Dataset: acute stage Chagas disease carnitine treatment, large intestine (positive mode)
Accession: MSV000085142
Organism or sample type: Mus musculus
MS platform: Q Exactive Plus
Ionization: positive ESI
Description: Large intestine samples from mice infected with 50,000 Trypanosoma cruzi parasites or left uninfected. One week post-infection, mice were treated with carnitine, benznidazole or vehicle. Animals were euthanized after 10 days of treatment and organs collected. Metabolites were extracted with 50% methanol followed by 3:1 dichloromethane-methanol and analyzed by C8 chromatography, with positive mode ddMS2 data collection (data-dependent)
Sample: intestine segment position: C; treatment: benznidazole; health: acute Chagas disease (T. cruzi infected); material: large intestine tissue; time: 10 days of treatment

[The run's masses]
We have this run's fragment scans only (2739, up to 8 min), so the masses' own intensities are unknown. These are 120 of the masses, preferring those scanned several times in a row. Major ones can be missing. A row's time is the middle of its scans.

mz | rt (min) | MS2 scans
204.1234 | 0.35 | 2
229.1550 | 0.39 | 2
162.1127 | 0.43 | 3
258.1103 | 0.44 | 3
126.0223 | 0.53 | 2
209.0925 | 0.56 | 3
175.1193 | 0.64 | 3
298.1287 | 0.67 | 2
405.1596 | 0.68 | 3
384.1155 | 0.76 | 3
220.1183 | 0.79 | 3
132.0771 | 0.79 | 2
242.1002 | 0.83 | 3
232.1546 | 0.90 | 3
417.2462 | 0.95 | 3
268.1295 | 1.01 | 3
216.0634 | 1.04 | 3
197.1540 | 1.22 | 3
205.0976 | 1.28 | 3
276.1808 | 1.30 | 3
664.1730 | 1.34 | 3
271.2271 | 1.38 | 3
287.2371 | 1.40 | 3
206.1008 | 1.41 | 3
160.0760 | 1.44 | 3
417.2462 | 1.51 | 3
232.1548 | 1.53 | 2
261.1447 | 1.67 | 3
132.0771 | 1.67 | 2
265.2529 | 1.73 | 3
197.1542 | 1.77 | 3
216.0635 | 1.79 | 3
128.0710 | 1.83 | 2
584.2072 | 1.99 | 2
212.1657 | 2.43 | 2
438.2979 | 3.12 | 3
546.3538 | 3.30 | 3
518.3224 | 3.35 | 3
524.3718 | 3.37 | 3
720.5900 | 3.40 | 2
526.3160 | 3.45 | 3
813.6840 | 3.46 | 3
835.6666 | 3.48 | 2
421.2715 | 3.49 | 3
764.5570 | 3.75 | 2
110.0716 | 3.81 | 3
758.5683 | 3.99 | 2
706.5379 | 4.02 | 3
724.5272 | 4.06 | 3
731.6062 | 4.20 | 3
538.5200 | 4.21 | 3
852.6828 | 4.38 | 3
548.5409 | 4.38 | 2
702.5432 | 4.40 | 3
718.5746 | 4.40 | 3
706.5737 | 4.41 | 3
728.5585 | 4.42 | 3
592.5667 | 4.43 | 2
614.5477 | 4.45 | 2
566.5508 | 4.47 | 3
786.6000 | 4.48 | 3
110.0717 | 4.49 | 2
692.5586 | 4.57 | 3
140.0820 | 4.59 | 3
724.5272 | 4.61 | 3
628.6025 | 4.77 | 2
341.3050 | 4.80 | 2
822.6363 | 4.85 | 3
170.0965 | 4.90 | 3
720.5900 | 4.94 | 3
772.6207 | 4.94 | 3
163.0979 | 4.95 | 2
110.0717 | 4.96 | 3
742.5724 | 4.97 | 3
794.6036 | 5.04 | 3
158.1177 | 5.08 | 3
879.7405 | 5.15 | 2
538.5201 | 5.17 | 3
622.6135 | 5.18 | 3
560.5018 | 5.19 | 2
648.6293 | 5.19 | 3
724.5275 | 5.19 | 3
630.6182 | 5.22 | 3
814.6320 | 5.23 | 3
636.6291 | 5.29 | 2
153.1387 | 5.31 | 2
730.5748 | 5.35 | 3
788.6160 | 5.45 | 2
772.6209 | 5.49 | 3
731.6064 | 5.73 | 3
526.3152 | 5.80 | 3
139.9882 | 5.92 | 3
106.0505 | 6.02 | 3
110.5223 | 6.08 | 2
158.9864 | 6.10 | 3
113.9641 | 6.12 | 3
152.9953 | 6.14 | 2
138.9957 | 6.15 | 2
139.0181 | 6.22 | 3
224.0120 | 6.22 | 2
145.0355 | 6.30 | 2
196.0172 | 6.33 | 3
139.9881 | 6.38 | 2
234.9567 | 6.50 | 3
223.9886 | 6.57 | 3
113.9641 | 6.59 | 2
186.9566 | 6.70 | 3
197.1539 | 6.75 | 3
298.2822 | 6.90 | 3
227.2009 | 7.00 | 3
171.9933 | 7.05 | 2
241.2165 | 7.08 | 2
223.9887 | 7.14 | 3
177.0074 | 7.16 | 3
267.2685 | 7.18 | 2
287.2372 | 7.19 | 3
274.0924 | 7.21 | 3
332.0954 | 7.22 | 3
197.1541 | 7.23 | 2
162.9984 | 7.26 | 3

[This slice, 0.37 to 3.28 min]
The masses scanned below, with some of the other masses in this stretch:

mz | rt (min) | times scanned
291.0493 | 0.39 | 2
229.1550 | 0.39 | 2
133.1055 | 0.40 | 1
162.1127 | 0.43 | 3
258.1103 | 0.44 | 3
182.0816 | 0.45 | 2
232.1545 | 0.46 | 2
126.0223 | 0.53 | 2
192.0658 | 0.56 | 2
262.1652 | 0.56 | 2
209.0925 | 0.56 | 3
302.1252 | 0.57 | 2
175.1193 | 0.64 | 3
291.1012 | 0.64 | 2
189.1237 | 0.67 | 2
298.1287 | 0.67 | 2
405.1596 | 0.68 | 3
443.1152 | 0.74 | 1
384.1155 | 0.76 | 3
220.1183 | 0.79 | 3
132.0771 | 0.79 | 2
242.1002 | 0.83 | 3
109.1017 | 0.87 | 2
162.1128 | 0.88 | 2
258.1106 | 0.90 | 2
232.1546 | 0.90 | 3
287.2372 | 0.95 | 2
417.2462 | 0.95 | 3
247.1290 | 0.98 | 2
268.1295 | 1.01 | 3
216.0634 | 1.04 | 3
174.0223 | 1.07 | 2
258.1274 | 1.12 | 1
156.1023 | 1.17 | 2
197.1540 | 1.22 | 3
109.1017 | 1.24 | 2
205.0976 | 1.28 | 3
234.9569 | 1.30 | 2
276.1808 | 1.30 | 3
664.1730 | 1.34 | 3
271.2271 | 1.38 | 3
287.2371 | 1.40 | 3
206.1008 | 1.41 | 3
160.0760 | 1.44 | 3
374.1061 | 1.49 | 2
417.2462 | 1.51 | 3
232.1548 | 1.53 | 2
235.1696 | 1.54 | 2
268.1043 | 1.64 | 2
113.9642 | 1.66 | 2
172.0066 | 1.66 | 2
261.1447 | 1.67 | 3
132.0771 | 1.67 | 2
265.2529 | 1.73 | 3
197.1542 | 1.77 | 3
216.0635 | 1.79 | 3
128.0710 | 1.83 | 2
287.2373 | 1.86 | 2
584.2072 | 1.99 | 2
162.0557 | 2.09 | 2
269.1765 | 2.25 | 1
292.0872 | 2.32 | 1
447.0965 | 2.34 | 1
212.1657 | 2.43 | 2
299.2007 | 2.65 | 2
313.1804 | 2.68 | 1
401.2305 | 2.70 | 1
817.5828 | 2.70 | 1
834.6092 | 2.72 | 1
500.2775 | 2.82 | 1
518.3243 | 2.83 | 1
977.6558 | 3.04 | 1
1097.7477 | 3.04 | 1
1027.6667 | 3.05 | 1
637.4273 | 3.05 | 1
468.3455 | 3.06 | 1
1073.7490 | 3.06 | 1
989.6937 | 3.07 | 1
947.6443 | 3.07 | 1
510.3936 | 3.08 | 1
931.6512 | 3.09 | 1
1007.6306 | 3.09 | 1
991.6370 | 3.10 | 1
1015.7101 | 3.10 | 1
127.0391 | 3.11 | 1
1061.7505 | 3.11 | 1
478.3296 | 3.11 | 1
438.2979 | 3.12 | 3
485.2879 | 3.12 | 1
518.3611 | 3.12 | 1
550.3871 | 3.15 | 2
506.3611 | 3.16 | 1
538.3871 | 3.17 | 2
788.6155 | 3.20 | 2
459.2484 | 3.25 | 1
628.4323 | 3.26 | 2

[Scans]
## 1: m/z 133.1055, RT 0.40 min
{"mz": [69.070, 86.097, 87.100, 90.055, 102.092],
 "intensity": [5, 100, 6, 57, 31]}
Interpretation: [M+H]+ of C6H13NO2; a weak lead is Leucine, CC(C)CC(N)C(=O)O or something close to it. Likely class: Carboxylic acids and derivatives. The selected precursor is its M+1 isotope peak.

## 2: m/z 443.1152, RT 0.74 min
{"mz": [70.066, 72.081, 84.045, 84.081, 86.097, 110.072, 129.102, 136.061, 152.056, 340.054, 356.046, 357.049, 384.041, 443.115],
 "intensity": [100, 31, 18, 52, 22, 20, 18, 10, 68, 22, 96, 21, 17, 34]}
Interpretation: Neutral losses: C3H9N to 384.041. Small ions: 129.102 C6H13N2O+, 110.072 C5H8N3+, 86.097 C5H12N+, 84.081 C5H10N+, 84.045 C4H6NO+, 72.081 C4H10N+, 70.066 C4H8N+. Possible markers: 110.072 (histidine immonium), 86.097 (leucine or isoleucine immonium), 84.081 (lysine or pipecolate immonium).

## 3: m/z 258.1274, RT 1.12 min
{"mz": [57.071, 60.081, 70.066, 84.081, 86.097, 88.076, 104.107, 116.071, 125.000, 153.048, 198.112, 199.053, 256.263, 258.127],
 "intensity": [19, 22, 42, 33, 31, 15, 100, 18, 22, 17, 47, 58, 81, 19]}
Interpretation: Neutral losses: C3H9N to 199.053. Small ions: 116.071 C5H10NO2+, 104.107 C5H14NO+, 88.076 C4H10NO+, 86.097 C5H12N+, 84.081 C5H10N+, 70.066 C4H8N+, 60.081 C3H10N+, 57.071 C4H9+. Possible markers: 104.107 (choline), 84.081 (lysine or pipecolate immonium), 70.066 (proline immonium).

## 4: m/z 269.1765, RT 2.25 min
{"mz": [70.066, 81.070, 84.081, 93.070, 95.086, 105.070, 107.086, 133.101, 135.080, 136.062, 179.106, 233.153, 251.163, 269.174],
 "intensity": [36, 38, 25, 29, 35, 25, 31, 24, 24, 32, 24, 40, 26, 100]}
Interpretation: Small ions: 133.101 C10H13+, 107.086 C8H11+, 105.070 C8H9+, 95.086 C7H11+, 93.070 C7H9+, 84.081 C5H10N+, 81.070 C6H9+, 70.066 C4H8N+. Possible markers: 84.081 (lysine or pipecolate immonium), 70.066 (proline immonium).

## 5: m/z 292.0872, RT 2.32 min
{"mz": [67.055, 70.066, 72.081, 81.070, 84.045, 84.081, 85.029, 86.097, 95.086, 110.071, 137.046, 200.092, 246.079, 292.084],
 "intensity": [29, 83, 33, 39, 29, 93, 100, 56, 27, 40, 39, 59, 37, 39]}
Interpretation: Small ions: 110.071 C5H8N3+, 95.086 C7H11+, 86.097 C5H12N+, 85.029 C4H5O2+, 84.081 C5H10N+, 84.045 C4H6NO+, 81.070 C6H9+, 72.081 C4H10N+, 70.066 C4H8N+, 67.055 C5H7+. Possible markers: 110.071 (histidine immonium), 86.097 (leucine or isoleucine immonium), 84.081 (lysine or pipecolate immonium).

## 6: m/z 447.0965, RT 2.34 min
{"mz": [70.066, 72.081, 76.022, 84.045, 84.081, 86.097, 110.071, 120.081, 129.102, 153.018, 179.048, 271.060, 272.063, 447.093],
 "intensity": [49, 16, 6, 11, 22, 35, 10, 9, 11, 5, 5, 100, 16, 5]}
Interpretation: Small ions: 120.081 C8H10N+, 110.071 C5H8N3+, 86.097 C5H12N+, 84.081 C5H10N+, 84.045 C4H6NO+, 72.081 C4H10N+, 70.066 C4H8N+. Possible markers: 86.097 (leucine or isoleucine immonium), 84.081 (lysine or pipecolate immonium), 70.066 (proline immonium). Candidate ion formulas, none certain: C19H19N4O7S+ 0.17.

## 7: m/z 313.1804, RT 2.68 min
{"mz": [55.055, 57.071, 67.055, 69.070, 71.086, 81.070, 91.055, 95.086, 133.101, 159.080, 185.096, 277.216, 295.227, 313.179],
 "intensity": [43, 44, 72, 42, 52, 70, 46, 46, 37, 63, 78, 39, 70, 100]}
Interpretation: Small ions: 133.101 C10H13+, 95.086 C7H11+, 91.055 C7H7+, 81.070 C6H9+, 71.086 C5H11+, 69.070 C5H9+, 67.055 C5H7+, 57.071 C4H9+, 55.055 C4H7+. Possible markers: 91.055 (benzyl or tropylium).

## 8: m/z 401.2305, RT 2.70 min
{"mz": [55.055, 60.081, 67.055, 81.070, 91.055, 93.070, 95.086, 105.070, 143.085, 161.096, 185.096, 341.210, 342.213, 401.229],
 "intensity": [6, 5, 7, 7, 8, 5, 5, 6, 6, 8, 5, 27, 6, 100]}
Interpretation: Likely formula C22H34O5 ([M+Na]+, ion C22H34NaO5+).
Fragment ions:
401.229 = C22H34NaO5+ (precursor)
341.210 = C20H30NaO3+ (C2H4O2 lost)
185.096 = C13H13O+
161.096 = C11H13O+
143.085 = C11H11+
105.070 = C8H9+
95.086 = C7H11+
93.070 = C7H9+
91.055 = C7H7+
81.070 = C6H9+
67.055 = C5H7+
55.055 = C4H7+

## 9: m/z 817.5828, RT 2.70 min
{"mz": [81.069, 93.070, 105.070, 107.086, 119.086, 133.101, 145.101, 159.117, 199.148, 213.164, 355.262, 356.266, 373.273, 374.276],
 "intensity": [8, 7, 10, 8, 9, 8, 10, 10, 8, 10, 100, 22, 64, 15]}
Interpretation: Composition C48H81O10+; not identified further. Likely class: Steroids and steroid derivatives.
Fragment ions:
373.273 = C24H37O3+
355.262 = C24H35O2+
213.164 = C16H21+
199.148 = C15H19+
159.117 = C12H15+
145.101 = C11H13+
133.101 = C10H13+
119.086 = C9H11+
107.086 = C8H11+
105.070 = C8H9+
93.070 = C7H9+
81.069 = C6H9+

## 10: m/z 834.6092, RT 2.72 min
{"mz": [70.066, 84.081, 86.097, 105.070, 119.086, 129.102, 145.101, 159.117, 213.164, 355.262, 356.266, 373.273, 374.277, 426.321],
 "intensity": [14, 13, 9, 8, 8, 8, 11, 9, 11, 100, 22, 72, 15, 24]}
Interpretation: Tentatively cholic acid, CC(CCC(=O)O)C1CCC2C3C(O)CC4CC(O)CCC4(C)C3CC(O)C12C (C24H40O5, [2M+NH4]+). Likely class: Steroids and steroid derivatives. Another ion of the same compound would help confirm this.
Fragment ions:
426.321 = C24H44NO5+
373.273 = C24H37O3+
355.262 = C24H35O2+
213.164 = C16H21+
159.117 = C12H15+
145.101 = C11H13+
119.086 = C9H11+
105.070 = C8H9+
86.097 = C5H12N+
84.081 = C5H10N+
70.066 = C4H8N+

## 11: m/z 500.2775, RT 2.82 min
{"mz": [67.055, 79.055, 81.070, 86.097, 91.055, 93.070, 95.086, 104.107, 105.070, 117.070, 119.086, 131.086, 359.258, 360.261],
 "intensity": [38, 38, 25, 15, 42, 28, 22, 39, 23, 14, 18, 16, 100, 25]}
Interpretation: Composition C25H43NO7P+; not identified further. Likely class: Glycerophospholipids.
Fragment ions:
359.258 = C23H35O3+ (C2H8NO4P lost)
131.086 = C10H11+
119.086 = C9H11+
117.070 = C9H9+
105.070 = C8H9+
104.107 = C5H14NO+
95.086 = C7H11+
93.070 = C7H9+
91.055 = C7H7+
86.097 = C5H12N+
81.070 = C6H9+
79.055 = C6H7+
67.055 = C5H7+

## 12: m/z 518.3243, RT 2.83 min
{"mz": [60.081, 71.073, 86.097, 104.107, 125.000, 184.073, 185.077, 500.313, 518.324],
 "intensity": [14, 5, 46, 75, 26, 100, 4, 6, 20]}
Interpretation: Composition C24H50NNaO7P+; not identified further. Likely class: Glycerophospholipids. Another ion of the same compound would help confirm this.
Fragment ions:
518.324 = C24H50NNaO7P+ (precursor)
500.313 = C24H48NNaO6P+ (H2O lost)
104.107 = C5H14NO+
86.097 = C5H12N+
60.081 = C3H10N+

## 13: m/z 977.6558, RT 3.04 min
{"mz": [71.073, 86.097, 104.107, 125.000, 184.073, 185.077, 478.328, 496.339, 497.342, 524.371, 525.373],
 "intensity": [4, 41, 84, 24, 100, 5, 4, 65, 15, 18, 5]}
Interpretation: Small ions: 104.107 C5H14NO+, 86.097 C5H12N+. Possible markers: 104.107 (choline).

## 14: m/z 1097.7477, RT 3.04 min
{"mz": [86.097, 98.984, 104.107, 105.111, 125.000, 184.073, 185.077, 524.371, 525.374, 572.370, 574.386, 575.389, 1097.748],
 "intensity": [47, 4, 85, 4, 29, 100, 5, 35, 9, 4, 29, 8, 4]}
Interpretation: Ion formula probably C54H112N2NaO14P2+.
Fragment ions:
1097.748 = C54H112N2NaO14P2+ (precursor)
104.107 = C5H14NO+
86.097 = C5H12N+

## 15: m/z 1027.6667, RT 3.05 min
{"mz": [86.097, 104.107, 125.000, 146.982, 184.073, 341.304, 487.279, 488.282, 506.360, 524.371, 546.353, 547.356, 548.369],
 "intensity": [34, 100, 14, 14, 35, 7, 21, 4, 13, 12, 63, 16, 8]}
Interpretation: Small ions: 104.107 C5H14NO+, 86.097 C5H12N+. Possible markers: 104.107 (choline).

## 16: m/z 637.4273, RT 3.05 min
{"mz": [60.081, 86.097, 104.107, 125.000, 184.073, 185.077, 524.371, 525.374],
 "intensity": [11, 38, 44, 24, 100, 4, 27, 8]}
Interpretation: Small ions: 104.107 C5H14NO+, 86.097 C5H12N+, 60.081 C3H10N+. Possible markers: 104.107 (choline).

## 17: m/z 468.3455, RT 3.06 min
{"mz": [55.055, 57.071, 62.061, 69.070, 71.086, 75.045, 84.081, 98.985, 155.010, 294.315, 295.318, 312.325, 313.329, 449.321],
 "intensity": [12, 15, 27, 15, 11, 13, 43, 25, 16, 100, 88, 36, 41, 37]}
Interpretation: Likely the lipid LPE O-18:0 (C23H50NO6P, [M+H]+).
Fragment ions:
294.315 = C20H40N+
155.010 = C3H8O5P+
98.985 = H4O4P+
84.081 = C5H10N+
75.045 = C3H7O2+
71.086 = C5H11+
69.070 = C5H9+
62.061 = C2H8NO+
57.071 = C4H9+
55.055 = C4H7+

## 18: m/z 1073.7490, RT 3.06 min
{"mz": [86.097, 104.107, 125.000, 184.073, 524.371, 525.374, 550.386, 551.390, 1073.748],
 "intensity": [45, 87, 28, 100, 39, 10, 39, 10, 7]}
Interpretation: Small ions: 104.107 C5H14NO+, 86.097 C5H12N+. Possible markers: 104.107 (choline).

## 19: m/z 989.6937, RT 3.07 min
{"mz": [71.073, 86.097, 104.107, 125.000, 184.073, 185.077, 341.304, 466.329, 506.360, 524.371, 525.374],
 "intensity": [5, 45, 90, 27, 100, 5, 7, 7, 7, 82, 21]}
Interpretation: Small ions: 104.107 C5H14NO+, 86.097 C5H12N+. Possible markers: 104.107 (choline).

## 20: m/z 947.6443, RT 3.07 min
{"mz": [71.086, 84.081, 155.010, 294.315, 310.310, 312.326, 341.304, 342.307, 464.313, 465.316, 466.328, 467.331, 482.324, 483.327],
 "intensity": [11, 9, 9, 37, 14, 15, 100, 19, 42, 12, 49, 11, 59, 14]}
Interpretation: Small ions: 84.081 C5H10N+, 71.086 C5H11+.

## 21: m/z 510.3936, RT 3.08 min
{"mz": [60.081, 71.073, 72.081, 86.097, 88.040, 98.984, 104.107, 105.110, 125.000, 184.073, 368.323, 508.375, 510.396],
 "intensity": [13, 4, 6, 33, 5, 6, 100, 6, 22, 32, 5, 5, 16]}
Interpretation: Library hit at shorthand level: LPC O-18:0 | C26H56NO6P | [M+H]+.
Fragment ions:
510.396 = C26H57NO6P+ (precursor)
184.073 = C5H15NO4P+
125.000 = C2H6O4P+
104.107 = C5H14NO+
86.097 = C5H12N+
60.081 = C3H10N+

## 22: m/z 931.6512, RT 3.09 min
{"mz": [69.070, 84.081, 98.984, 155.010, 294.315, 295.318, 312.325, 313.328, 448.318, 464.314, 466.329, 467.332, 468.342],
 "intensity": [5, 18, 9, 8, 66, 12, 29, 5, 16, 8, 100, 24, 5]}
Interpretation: Ion formula probably C46H97N2O12P2+.
Fragment ions:
466.329 = C23H49NO6P+
464.314 = C23H47NO6P+
448.318 = C23H47NO5P+
312.325 = C20H42NO+
294.315 = C20H40N+
155.010 = C3H8O5P+
98.984 = H4O4P+
84.081 = C5H10N+
69.070 = C5H9+

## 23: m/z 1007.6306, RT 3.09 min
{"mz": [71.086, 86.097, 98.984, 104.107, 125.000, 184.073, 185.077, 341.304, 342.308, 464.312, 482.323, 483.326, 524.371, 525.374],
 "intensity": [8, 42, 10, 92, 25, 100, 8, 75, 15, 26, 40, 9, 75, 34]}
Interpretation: Small ions: 104.107 C5H14NO+, 86.097 C5H12N+, 71.086 C5H11+. Possible markers: 104.107 (choline).

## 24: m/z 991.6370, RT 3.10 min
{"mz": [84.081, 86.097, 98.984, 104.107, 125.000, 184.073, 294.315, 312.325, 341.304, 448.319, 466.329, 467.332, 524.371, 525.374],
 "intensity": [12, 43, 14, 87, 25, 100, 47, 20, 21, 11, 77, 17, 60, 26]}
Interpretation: Small ions: 104.107 C5H14NO+, 86.097 C5H12N+, 84.081 C5H10N+. Possible markers: 104.107 (choline).

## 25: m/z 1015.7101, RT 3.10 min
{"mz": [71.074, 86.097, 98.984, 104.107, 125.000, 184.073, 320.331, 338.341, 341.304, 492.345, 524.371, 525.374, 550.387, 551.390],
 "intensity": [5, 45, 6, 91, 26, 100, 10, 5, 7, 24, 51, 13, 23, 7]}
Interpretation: Small ions: 104.107 C5H14NO+, 86.097 C5H12N+. Possible markers: 104.107 (choline).

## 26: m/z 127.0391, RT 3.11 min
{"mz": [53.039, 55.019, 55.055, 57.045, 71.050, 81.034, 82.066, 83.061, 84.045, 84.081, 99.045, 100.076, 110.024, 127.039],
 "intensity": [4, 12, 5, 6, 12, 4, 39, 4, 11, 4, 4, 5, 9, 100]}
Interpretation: Neutral losses: CO to 99.045, CH2O2 to 81.034, C2H2O3 to 53.039. Small ions: 99.045 C5H7O2+, 81.034 C5H5O+, 71.050 C4H7O+, 57.045 C2H5N2+, 55.055 C4H7+, 55.019 C3H3O+, 53.039 C4H5+.

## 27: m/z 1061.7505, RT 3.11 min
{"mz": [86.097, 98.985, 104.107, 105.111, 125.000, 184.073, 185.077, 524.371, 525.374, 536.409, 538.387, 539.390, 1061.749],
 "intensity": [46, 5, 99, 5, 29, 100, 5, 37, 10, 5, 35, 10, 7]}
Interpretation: Small ions: 104.107 C5H14NO+, 86.097 C5H12N+. Possible markers: 104.107 (choline).

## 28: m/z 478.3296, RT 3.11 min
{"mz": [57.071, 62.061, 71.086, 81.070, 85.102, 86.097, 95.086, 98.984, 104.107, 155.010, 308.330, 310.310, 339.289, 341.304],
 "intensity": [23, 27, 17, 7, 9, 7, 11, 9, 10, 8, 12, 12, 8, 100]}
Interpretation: Ion formula probably C24H49NO6P+.
Fragment ions:
341.304 = C21H41O3+ (C3H8NO3P lost)
339.289 = C21H39O3+ (C3H10NO3P lost)
310.310 = C20H40NO+ (C4H9O5P lost)
155.010 = C3H8O5P+
104.107 = C5H14NO+
98.984 = H4O4P+
95.086 = C7H11+
86.097 = C5H12N+
85.102 = C6H13+
81.070 = C6H9+
71.086 = C5H11+
62.061 = C2H8NO+
57.071 = C4H9+

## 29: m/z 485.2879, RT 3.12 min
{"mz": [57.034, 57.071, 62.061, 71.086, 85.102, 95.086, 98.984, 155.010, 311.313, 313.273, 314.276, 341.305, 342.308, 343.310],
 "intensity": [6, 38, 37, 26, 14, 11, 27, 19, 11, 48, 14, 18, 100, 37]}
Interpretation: Composition C22H46O9P+; not identified further.

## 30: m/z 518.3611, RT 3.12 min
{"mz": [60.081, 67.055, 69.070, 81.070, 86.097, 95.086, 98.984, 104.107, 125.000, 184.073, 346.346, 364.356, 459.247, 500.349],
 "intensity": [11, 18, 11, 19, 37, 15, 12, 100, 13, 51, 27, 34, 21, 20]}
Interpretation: A weak lead: LPC O-19:3, C27H52NO6P, [M+H]+.
Fragment ions:
500.349 = C27H51NO5P+ (H2O lost)
346.346 = C24H44N+ (C3H9O6P lost)
184.073 = C5H15NO4P+
125.000 = C2H6O4P+
104.107 = C5H14NO+
98.984 = H4O4P+
95.086 = C7H11+
86.097 = C5H12N+
81.070 = C6H9+
69.070 = C5H9+
67.055 = C5H7+
60.081 = C3H10N+

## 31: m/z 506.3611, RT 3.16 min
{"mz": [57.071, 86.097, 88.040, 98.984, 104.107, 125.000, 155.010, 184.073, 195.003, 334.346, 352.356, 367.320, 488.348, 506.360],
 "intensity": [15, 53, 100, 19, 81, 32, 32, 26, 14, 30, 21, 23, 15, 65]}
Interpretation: Ion formula probably C26H53NO6P+. Likely class: Glycerophospholipids.
Fragment ions:
506.360 = C26H53NO6P+ (precursor)
367.320 = C23H43O3+ (C3H10NO3P lost)
334.346 = C23H44N+ (C3H9O6P lost)
184.073 = C5H15NO4P+
155.010 = C3H8O5P+
125.000 = C2H6O4P+
104.107 = C5H14NO+
98.984 = H4O4P+
88.040 = C3H6NO2+
86.097 = C5H12N+
57.071 = C4H9+

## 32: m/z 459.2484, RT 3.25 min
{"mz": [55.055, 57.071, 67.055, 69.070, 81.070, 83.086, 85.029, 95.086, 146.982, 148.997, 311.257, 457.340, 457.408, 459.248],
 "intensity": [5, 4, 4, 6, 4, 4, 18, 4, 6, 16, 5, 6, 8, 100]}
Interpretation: Composition C21H41NaO7P+; not identified further. Another ion of the same compound would help confirm this.
Fragment ions:
459.248 = C21H41NaO7P+ (precursor)
311.257 = C17H36NaO3+ (C4H5O4P lost)
148.997 = C2H7NaO4P+
146.982 = C2H5NaO4P+
95.086 = C7H11+
85.029 = C4H5O2+
83.086 = C6H11+
81.070 = C6H9+
69.070 = C5H9+
67.055 = C5H7+
57.071 = C4H9+
55.055 = C4H7+

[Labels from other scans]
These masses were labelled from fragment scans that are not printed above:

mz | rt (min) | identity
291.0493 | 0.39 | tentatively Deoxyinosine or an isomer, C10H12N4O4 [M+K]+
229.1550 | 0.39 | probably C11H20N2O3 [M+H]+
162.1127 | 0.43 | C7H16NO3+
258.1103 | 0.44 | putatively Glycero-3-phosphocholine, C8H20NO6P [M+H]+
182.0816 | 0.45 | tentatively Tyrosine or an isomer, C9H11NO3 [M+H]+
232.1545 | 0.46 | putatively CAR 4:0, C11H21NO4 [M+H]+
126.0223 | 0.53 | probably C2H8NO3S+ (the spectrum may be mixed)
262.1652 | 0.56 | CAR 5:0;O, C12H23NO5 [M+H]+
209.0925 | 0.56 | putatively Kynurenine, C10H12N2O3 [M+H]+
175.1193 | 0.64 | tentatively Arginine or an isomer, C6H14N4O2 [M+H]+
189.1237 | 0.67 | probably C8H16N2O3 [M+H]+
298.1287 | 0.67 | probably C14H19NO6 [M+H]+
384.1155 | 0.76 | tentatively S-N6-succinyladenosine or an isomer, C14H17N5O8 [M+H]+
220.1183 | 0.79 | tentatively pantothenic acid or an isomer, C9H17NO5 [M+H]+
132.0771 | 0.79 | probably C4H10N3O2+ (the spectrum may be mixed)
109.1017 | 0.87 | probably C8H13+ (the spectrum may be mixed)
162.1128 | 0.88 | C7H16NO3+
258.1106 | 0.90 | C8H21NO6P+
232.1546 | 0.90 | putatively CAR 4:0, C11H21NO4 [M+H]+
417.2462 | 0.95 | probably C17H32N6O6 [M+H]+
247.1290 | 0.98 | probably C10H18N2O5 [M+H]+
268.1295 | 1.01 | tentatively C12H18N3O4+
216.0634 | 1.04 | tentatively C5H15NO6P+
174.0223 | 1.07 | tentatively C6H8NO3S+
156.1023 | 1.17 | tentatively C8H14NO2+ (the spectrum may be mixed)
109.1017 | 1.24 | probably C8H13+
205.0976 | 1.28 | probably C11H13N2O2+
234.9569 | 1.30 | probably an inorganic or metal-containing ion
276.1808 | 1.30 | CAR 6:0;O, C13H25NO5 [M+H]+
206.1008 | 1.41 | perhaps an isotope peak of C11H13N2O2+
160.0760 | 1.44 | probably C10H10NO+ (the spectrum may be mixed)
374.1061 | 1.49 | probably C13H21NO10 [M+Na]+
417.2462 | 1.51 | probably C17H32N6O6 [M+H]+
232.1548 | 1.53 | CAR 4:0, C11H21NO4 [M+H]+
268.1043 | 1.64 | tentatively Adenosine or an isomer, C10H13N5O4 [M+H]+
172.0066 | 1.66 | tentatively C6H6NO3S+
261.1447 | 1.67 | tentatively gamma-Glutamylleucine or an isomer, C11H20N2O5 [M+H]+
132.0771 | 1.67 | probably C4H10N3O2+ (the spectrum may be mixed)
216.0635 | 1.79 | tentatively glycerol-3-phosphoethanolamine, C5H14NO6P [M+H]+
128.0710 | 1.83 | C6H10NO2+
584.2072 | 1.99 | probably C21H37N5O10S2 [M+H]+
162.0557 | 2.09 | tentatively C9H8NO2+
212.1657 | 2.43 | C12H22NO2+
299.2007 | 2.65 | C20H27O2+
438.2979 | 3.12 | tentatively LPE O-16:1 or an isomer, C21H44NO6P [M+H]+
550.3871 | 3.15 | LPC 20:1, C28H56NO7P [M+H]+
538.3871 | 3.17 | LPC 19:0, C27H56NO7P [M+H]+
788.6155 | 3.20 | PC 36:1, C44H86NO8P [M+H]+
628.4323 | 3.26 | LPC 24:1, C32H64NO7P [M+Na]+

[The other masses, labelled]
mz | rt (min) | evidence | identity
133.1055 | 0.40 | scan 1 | perhaps an isotope peak of C6H14NO2+
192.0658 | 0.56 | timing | probably [M+H-NH3]+ of the molecule that gives 209.0925 (putatively Kynurenine)
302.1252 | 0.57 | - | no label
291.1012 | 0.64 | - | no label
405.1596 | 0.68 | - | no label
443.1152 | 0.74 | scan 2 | no label
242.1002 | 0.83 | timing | probably [M+Na]+ of the molecule that gives 220.1183 (tentatively pantothenic acid or an isomer)
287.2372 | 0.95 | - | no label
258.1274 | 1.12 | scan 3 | no label
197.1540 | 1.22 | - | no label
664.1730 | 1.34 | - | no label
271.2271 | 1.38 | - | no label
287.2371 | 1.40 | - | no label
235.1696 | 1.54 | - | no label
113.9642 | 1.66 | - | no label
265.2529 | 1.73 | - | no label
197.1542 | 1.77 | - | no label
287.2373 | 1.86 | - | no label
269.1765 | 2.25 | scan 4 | no label
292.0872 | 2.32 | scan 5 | no label
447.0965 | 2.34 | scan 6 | no label
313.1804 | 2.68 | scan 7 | no label
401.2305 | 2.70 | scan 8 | probably C22H34O5 [M+Na]+
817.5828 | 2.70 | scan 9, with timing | probably [2M+H]+ of the molecule that gives 834.6092 (tentatively cholic acid)
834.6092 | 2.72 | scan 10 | tentatively cholic acid, C24H40O5 [2M+NH4]+
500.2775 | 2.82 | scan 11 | C25H43NO7P+
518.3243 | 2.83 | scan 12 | probably C24H50NNaO7P+
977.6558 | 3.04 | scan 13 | no label
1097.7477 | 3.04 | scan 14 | tentatively C54H112N2NaO14P2+
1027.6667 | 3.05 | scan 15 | no label
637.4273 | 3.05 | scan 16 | no label
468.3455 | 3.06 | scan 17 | likely LPE O-18:0, C23H50NO6P [M+H]+
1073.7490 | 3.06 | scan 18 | no label
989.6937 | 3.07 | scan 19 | no label
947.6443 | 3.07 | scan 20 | no label
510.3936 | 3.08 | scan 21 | putatively LPC O-18:0, C26H56NO6P [M+H]+
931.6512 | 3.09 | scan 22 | tentatively C46H97N2O12P2+
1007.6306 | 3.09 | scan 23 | no label
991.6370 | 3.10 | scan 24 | no label
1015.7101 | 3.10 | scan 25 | no label
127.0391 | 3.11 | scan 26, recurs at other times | no label (perhaps background, or a peak's tail)
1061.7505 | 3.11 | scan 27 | no label
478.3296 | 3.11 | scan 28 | tentatively C24H49NO6P+
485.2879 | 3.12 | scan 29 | probably C22H46O9P+
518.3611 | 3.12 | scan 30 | tentatively LPC O-19:3, C27H52NO6P [M+H]+
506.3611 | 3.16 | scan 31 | tentatively C26H53NO6P+
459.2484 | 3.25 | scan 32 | probably C21H41NaO7P+

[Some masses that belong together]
- At 0.56 min, 2 masses probably come from one molecule, putatively Kynurenine (C10H12N2O3): 209.0925 [M+H]+ and 192.0658 [M+H-NH3]+.
- At 0.79 min, 2 masses probably come from one molecule, tentatively pantothenic acid or an isomer (C9H17NO5): 220.1183 [M+H]+ and 242.1002 [M+Na]+.
- At 2.72 min, 2 masses probably come from one molecule, tentatively cholic acid (C24H40O5): 834.6092 [2M+NH4]+ and 817.5828 [2M+H]+.